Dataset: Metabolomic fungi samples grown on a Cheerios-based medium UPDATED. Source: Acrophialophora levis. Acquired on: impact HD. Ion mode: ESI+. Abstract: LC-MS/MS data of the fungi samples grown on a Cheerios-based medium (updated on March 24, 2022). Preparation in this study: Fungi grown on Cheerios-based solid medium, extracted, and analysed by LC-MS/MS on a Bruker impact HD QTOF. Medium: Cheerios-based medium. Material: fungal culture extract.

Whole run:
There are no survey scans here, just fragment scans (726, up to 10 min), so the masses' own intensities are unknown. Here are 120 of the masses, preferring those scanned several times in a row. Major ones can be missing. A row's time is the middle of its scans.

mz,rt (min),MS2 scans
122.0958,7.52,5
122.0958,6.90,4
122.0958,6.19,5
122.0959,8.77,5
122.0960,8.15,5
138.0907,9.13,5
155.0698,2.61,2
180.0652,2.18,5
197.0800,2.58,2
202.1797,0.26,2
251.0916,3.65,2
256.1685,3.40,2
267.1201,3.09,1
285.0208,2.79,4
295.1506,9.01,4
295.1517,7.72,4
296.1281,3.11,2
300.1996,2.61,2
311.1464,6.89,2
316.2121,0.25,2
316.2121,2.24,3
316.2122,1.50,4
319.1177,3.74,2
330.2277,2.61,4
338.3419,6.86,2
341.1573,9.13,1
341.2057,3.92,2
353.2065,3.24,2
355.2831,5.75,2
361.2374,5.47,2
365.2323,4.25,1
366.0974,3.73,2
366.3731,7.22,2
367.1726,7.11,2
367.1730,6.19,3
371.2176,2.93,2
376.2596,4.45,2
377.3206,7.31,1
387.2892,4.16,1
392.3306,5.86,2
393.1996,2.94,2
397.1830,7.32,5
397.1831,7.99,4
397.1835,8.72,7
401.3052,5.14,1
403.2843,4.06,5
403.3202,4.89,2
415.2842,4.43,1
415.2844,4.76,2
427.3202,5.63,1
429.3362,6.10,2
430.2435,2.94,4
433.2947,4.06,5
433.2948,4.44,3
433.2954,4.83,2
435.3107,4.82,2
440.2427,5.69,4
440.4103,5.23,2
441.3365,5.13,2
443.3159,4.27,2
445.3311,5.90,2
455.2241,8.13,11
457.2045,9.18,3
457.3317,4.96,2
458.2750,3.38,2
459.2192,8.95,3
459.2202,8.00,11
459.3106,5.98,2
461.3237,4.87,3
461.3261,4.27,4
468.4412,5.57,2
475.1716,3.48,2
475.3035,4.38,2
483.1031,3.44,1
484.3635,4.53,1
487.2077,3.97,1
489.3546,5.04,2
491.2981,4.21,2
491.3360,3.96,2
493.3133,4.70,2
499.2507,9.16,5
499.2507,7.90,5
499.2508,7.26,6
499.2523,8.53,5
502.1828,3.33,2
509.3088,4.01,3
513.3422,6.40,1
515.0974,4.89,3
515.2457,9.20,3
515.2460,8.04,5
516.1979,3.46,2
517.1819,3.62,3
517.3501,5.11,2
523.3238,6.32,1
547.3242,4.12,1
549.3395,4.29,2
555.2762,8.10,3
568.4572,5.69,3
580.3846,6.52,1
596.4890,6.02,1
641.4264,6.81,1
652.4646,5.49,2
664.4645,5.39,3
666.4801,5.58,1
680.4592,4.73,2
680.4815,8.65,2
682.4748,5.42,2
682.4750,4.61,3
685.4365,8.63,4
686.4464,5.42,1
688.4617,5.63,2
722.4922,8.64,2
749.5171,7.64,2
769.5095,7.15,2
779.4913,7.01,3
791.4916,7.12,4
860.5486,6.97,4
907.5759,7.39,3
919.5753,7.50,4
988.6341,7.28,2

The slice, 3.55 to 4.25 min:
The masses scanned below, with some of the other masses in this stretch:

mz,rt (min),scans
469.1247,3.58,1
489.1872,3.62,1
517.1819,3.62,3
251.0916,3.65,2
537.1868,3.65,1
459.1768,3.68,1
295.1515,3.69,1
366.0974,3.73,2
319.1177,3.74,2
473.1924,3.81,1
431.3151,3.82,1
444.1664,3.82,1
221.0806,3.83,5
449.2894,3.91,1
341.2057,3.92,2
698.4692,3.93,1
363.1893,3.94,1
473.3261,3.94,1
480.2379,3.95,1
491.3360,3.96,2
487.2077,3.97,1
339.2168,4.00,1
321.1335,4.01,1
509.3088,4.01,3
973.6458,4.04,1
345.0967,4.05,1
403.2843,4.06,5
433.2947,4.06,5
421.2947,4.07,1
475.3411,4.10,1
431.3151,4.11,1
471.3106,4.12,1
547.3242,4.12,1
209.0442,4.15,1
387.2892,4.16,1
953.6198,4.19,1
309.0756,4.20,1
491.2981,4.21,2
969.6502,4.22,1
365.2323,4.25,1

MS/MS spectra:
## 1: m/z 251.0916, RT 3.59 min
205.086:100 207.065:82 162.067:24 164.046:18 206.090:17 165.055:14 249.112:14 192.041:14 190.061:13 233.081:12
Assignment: C13H15O5+; most likely C13H14O5 as [M+H]+. No structure assigned.
Annotated peaks:
233.081 C13H13O4+ loss of H2O
207.065 C11H11O4+ loss of C2H4O
205.086 C12H13O3+ loss of CH2O2
192.041 C10H8O4+•
190.061 C11H10O3+•
165.055 C9H9O3+ loss of C4H6O2
164.046 C9H8O3+•
162.067 C10H10O2+•

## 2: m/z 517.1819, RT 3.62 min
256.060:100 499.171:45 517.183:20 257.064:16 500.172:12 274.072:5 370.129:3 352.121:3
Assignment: Losses from the precursor: H2O to 499.171. Tentative formulas, best first: C25H29N2O10+ 0.54. Assuming C25H29N2O10+: peaks explained: 499.171 C25H27N2O9+, 256.060 C14H10NO4+. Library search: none.

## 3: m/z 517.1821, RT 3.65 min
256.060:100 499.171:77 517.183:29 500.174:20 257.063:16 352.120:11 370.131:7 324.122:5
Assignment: Losses from the precursor: H2O to 499.171. No confident formula. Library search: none.

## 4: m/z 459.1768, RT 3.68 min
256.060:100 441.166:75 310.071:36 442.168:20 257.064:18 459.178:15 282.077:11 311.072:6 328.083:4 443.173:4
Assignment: Losses from the precursor: H2O to 441.166. No confident formula. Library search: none.

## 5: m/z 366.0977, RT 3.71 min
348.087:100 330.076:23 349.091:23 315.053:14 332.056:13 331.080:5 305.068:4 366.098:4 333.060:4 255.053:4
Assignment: Best ion formula, uncertain: C20H16NO6+.

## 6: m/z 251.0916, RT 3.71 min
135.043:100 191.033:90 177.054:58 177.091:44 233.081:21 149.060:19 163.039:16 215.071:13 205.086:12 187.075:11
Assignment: C13H15O5+; most likely C13H14O5 as [M+H]+. No structure assigned.
Ranked candidates for C13H14O5 [M+H]+:
COc1cc(O)c2c(=O)oc(CC(C)O)cc2c1: 0.14
other: 0.86
Annotated peaks:
205.086 C12H13O3+ loss of CH2O2
191.033 C10H7O4+ loss of C3H8O
187.075 C12H11O2+ loss of CH2O2 + H2O
177.091 C11H13O2+ loss of C2H2O3
177.054 C10H9O3+ loss of C3H6O2
163.039 C9H7O3+ loss of C4H8O2
149.060 C9H9O2+
135.043 C8H7O2+

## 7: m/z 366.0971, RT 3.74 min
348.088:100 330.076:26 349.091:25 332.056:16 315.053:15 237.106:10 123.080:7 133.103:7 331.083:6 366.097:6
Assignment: Losses from the precursor: 2 H2O to 330.076. No confident formula. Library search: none.

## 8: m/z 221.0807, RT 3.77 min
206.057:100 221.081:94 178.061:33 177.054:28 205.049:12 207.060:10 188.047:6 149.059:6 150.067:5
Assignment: C12H12O4, [M+H]+: Eugenitin or an isomer (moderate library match). COc1cc2oc(C)cc(=O)c2c(O)c1C.
Annotated peaks:
221.081 precursor
206.057 C11H10O4+•
205.049 C11H9O4+ loss of CH4
178.061 C10H10O3+•
177.054 C10H9O3+ loss of C2H4O
149.059 C9H9O2+ loss of C3H4O2

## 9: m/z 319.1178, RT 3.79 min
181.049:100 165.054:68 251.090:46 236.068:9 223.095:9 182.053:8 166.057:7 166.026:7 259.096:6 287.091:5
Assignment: Dechlorogriseofulvin, C17H18O6, [M+H]+, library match (level 2). SMILES COC1=CC(=O)CC(C)C12Oc1cc(OC)cc(OC)c1C2=O.
Annotated peaks:
287.091 C16H15O5+ loss of CH4O
259.096 C15H15O4+ loss of C2H4O2
251.090 C13H15O5+ loss of C4H4O
223.095 C12H15O4+ loss of C5H4O2
181.049 C9H9O4+
165.054 C9H9O3+

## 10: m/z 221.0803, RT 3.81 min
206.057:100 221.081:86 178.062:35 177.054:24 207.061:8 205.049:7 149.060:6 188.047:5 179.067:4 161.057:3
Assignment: Tentative: Eugenitin (C12H12O4, [M+H]+), COc1cc2oc(C)cc(=O)c2c(O)c1C, or a close isomer.
Annotated peaks:
221.081 precursor
206.057 C11H10O4+•
205.049 C11H9O4+ loss of CH4
178.062 C10H10O3+•
177.054 C10H9O3+ loss of C2H4O
149.060 C9H9O2+ loss of C3H4O2

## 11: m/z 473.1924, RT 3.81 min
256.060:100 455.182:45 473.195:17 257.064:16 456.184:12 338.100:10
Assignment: Losses from the precursor: H2O to 455.182. Tentative formulas, best first: C19H34N2NaO8S+ 0.12. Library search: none.

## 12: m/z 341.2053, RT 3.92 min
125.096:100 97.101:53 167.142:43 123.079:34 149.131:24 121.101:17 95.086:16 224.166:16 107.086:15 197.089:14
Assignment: By mass alone: 125.096 C8H13O+, 121.101 C9H13+, 97.101 C7H13+, 95.086 C7H11+. No confident formula. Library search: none.

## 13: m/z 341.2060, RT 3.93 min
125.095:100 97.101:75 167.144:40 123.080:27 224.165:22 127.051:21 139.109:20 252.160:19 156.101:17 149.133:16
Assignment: By mass alone: 149.133 C11H17+, 97.101 C7H13+. No confident formula. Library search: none.

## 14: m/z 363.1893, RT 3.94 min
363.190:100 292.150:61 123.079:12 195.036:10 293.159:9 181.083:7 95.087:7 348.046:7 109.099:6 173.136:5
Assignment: No confident formula. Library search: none.

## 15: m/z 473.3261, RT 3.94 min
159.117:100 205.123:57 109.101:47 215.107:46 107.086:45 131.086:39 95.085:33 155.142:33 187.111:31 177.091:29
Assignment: Best ion formula, uncertain: C29H45O5+.
Annotated peaks:
215.107 C14H15O2+
187.111 C13H15O+
177.091 C11H13O2+
159.117 C12H15+
155.142 C10H19O+
109.101 C8H13+
107.086 C8H11+
95.085 C7H11+

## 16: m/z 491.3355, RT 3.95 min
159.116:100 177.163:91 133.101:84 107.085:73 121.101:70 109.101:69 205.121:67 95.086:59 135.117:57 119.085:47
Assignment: Best ion formula, uncertain: C29H47O6+.
Annotated peaks:
205.121 C13H17O2+
177.163 C13H21+
159.116 C12H15+
135.117 C10H15+
133.101 C10H13+
121.101 C9H13+
119.085 C9H11+
109.101 C8H13+
107.085 C8H11+
95.086 C7H11+

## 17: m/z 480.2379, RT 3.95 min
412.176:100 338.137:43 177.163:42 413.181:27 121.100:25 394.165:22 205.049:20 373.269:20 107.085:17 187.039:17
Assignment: Best ion formula, uncertain: C28H34NO6+.
Annotated peaks:
412.176 C23H26NO6+ loss of C5H8
394.165 C23H24NO5+ loss of C5H10O
338.137 C20H20NO4+
205.049 C11H9O4+
187.039 C11H7O3+
177.163 C13H21+
121.100 C9H13+
107.085 C8H11+

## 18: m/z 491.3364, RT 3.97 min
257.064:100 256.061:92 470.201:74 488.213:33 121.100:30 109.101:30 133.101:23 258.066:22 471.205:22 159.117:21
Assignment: Best ion formula, uncertain: C29H47O6+. Much of the strong signal is not assigned to this ion.

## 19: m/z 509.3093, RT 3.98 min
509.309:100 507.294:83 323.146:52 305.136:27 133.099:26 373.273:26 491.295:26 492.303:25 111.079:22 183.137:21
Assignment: Best ion formula, uncertain: C26H46NaO8+. This scan alone may not settle the call.
Annotated peaks:
509.309 precursor
492.303 C26H45NaO7+•
491.295 C26H44NaO7+ loss of H2O
373.273 C24H37O3+
323.146 C15H24NaO6+
305.136 C15H22NaO5+
183.137 C11H19O2+
111.079 C5H12NaO+

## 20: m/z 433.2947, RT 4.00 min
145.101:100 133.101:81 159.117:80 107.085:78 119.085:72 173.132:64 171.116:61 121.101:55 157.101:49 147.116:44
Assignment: Ion formula C26H41O5+; adduct and structure open.
Annotated peaks:
173.132 C13H17+
171.116 C13H15+
159.117 C12H15+
157.101 C12H13+
147.116 C11H15+
145.101 C11H13+
133.101 C10H13+
121.101 C9H13+
119.085 C9H11+
107.085 C8H11+

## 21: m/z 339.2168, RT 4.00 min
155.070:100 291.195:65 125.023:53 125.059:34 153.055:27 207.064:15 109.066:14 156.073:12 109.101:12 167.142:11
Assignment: Best ion formula, uncertain: C19H31O5+.
Ranked candidates for C19H30O5 [M+H]+:
Shiromodiol diacetate, CC(=O)OC1CC(C)=CCCC2(C)OC2C(OC(C)=O)C1C(C)C: 0.20
other: 0.80
Annotated peaks:
291.195 C18H27O3+ loss of CH4O2
167.142 C11H19O+
155.070 C8H11O3+
153.055 C8H9O3+
125.059 C7H9O2+
125.023 C6H5O3+
109.101 C8H13+

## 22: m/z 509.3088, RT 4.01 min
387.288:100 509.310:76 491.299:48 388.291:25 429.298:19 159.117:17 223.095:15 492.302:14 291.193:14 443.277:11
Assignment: Best ion formula, uncertain: C26H46NaO8+. This scan alone may not settle the call.
Annotated peaks:
509.310 precursor
429.298 C25H42NaO4+ loss of CH4O4
387.288 C25H39O3+
223.095 C12H15O4+
159.117 C12H15+

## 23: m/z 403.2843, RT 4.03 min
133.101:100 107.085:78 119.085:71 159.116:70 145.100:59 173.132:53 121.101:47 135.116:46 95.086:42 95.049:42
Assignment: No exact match. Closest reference: [12-hydroxy-6-(hydroxymethyl)-10-methyl-2-(4-methylpent-3-enyl)dodeca-2,6,10-trienyl] acetate, CC(=O)OCC(=CCCC(=CCCC(C)=CCO)CO)CCC=C(C)C ([M+H-H2O]+ 347.2581), shifted by +56.0262 (+C3H4O). Ion formula C25H39O4+. The scaffold is a hypothesis.
Annotated peaks:
173.132 C13H17+
159.116 C12H15+
145.100 C11H13+
135.116 C10H15+
133.101 C10H13+
121.101 C9H13+
119.085 C9H11+
107.085 C8H11+
95.086 C7H11+
95.049 C6H7O+

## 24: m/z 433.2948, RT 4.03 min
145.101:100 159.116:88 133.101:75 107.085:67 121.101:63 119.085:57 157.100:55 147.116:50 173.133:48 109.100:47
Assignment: Ion formula C26H41O5+; adduct and structure open.
Annotated peaks:
173.133 C13H17+
159.116 C12H15+
157.100 C12H13+
147.116 C11H15+
145.101 C11H13+
133.101 C10H13+
121.101 C9H13+
119.085 C9H11+
109.100 C8H13+
107.085 C8H11+

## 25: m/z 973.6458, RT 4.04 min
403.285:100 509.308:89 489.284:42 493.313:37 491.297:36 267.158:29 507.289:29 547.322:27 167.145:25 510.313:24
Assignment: Best ion formula, uncertain: C52H93O16+.
Annotated peaks:
509.308 C28H45O8+
507.289 C35H39O3+
493.313 C28H45O7+
491.297 C28H43O7+
489.284 C28H41O7+
267.158 C15H23O4+

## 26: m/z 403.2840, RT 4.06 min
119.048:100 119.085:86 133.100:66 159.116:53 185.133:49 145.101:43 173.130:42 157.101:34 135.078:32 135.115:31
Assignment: Ion formula C25H39O4+; adduct and structure open.
Annotated peaks:
159.116 C12H15+
157.101 C12H13+
145.101 C11H13+
135.115 C10H15+
133.100 C10H13+
119.085 C9H11+
119.048 C8H7O+

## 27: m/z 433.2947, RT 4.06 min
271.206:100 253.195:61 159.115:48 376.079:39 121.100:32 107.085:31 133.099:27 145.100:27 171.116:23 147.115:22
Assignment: C26H41O5+; most likely C26H40O5 as [M+H]+. No structure assigned.
Annotated peaks:
271.206 C19H27O+
253.195 C19H25+
171.116 C13H15+
159.115 C12H15+
145.100 C11H13+
121.100 C9H13+
107.085 C8H11+

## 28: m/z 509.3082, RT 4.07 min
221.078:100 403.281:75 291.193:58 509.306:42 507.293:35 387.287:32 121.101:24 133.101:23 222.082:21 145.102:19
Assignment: Best ion formula, uncertain: C26H46NaO8+.
Annotated peaks:
509.306 precursor
291.193 C18H27O3+
221.078 C10H14NaO4+
133.101 C10H13+
121.101 C9H13+

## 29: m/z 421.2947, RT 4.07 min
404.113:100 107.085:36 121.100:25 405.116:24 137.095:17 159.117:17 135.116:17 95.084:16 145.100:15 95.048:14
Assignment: Ion formula C25H41O5+; adduct and structure open.

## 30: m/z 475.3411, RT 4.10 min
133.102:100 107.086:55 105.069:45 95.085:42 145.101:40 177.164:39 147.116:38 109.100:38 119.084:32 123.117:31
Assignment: Best ion formula, uncertain: C29H47O5+.
Annotated peaks:
177.164 C13H21+
147.116 C11H15+
145.101 C11H13+
133.102 C10H13+
123.117 C9H15+
119.084 C9H11+
109.100 C8H13+
107.086 C8H11+
105.069 C8H9+
95.085 C7H11+

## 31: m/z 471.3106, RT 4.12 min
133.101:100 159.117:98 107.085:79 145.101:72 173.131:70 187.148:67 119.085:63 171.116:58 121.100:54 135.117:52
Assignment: Best ion formula, uncertain: C29H43O5+.
Annotated peaks:
187.148 C14H19+
173.131 C13H17+
171.116 C13H15+
159.117 C12H15+
145.101 C11H13+
135.117 C10H15+
133.101 C10H13+
121.100 C9H13+
119.085 C9H11+
107.085 C8H11+

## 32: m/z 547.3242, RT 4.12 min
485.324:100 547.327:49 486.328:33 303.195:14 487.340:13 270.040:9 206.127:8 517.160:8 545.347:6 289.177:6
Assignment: Best ion formula, uncertain: C29H48NaO8+.

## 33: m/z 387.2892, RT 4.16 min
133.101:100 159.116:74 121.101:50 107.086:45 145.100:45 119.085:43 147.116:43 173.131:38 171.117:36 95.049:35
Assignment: The ion is best explained as C25H39O3+.
Annotated peaks:
171.117 C13H15+
159.116 C12H15+
147.116 C11H15+
133.101 C10H13+
121.101 C9H13+
119.085 C9H11+
107.086 C8H11+
95.049 C6H7O+

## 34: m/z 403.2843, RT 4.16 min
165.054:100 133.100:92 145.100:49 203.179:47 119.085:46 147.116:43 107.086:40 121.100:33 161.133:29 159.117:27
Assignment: C25H39O4+; most likely C25H38O4 as [M+H]+. No structure assigned.
Annotated peaks:
203.179 C15H23+
165.054 C9H9O3+
161.133 C12H17+
159.117 C12H15+
147.116 C11H15+
145.100 C11H13+
133.100 C10H13+
121.100 C9H13+
119.085 C9H11+
107.086 C8H11+

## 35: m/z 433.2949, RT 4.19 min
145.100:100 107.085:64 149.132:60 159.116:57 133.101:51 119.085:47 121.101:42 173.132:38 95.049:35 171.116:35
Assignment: Ion formula C26H41O5+; adduct and structure open.
Annotated peaks:
173.132 C13H17+
171.116 C13H15+
159.116 C12H15+
149.132 C11H17+
145.100 C11H13+
133.101 C10H13+
121.101 C9H13+
119.085 C9H11+
107.085 C8H11+
95.049 C6H7O+

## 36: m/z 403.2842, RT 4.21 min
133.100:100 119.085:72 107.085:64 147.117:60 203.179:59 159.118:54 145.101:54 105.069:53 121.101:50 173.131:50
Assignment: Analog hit: Asiatic Acid | CC1CCC2(C(=O)O)CCC3(C)C(=CCC4C5(C)CC(O)C(O)C(C)(CO)C5CCC43C)C2C1C | [M+H-H2O]+ | delta -68.0626 | -C5H8. Ion formula C25H39O4+. The link is tentative.
Annotated peaks:
203.179 C15H23+
173.131 C13H17+
147.117 C11H15+
145.101 C11H13+
133.100 C10H13+
121.101 C9H13+
119.085 C9H11+
107.085 C8H11+
105.069 C8H9+

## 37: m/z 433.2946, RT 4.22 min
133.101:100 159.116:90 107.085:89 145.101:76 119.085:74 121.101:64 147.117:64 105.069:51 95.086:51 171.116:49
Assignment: Ion formula C26H41O5+; adduct and structure open.
Annotated peaks:
171.116 C13H15+
159.116 C12H15+
147.117 C11H15+
145.101 C11H13+
133.101 C10H13+
121.101 C9H13+
119.085 C9H11+
107.085 C8H11+
105.069 C8H9+
95.086 C7H11+

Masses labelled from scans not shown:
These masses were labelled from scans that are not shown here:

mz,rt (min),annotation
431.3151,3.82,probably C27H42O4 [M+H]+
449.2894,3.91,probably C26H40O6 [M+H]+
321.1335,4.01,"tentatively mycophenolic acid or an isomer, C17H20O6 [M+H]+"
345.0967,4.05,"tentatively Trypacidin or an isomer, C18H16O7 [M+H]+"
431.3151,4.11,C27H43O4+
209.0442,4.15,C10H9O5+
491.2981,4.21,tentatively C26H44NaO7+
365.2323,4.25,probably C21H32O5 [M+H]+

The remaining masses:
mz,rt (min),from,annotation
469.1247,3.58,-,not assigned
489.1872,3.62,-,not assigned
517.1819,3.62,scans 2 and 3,not assigned
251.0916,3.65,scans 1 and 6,probably C13H14O5 [M+H]+
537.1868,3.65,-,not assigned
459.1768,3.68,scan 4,not assigned
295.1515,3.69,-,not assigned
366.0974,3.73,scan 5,tentatively C20H16NO6+
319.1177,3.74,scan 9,"putatively Dechlorogriseofulvin, C17H18O6 [M+H]+"
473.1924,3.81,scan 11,not assigned
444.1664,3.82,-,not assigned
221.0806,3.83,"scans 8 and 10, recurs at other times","tentatively Eugenitin or an isomer, C12H12O4 [M+H]+ (perhaps background, or a peak's tail)"
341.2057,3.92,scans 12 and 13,not assigned
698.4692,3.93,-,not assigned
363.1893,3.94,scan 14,not assigned
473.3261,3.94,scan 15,tentatively C29H45O5+
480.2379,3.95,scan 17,tentatively C28H34NO6+
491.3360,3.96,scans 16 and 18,tentatively C29H47O6+
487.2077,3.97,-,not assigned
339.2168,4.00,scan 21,tentatively C19H31O5+
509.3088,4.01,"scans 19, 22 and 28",tentatively C26H46NaO8+
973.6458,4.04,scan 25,tentatively C52H93O16+
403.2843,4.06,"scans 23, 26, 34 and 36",probably C25H38O4 [M+H]+
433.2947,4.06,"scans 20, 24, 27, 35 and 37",probably C26H40O5 [M+H]+
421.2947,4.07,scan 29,probably C25H41O5+
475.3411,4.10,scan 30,tentatively C29H47O5+
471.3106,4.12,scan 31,tentatively C29H43O5+
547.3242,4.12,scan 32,tentatively C29H48NaO8+
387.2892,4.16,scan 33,C25H39O3+
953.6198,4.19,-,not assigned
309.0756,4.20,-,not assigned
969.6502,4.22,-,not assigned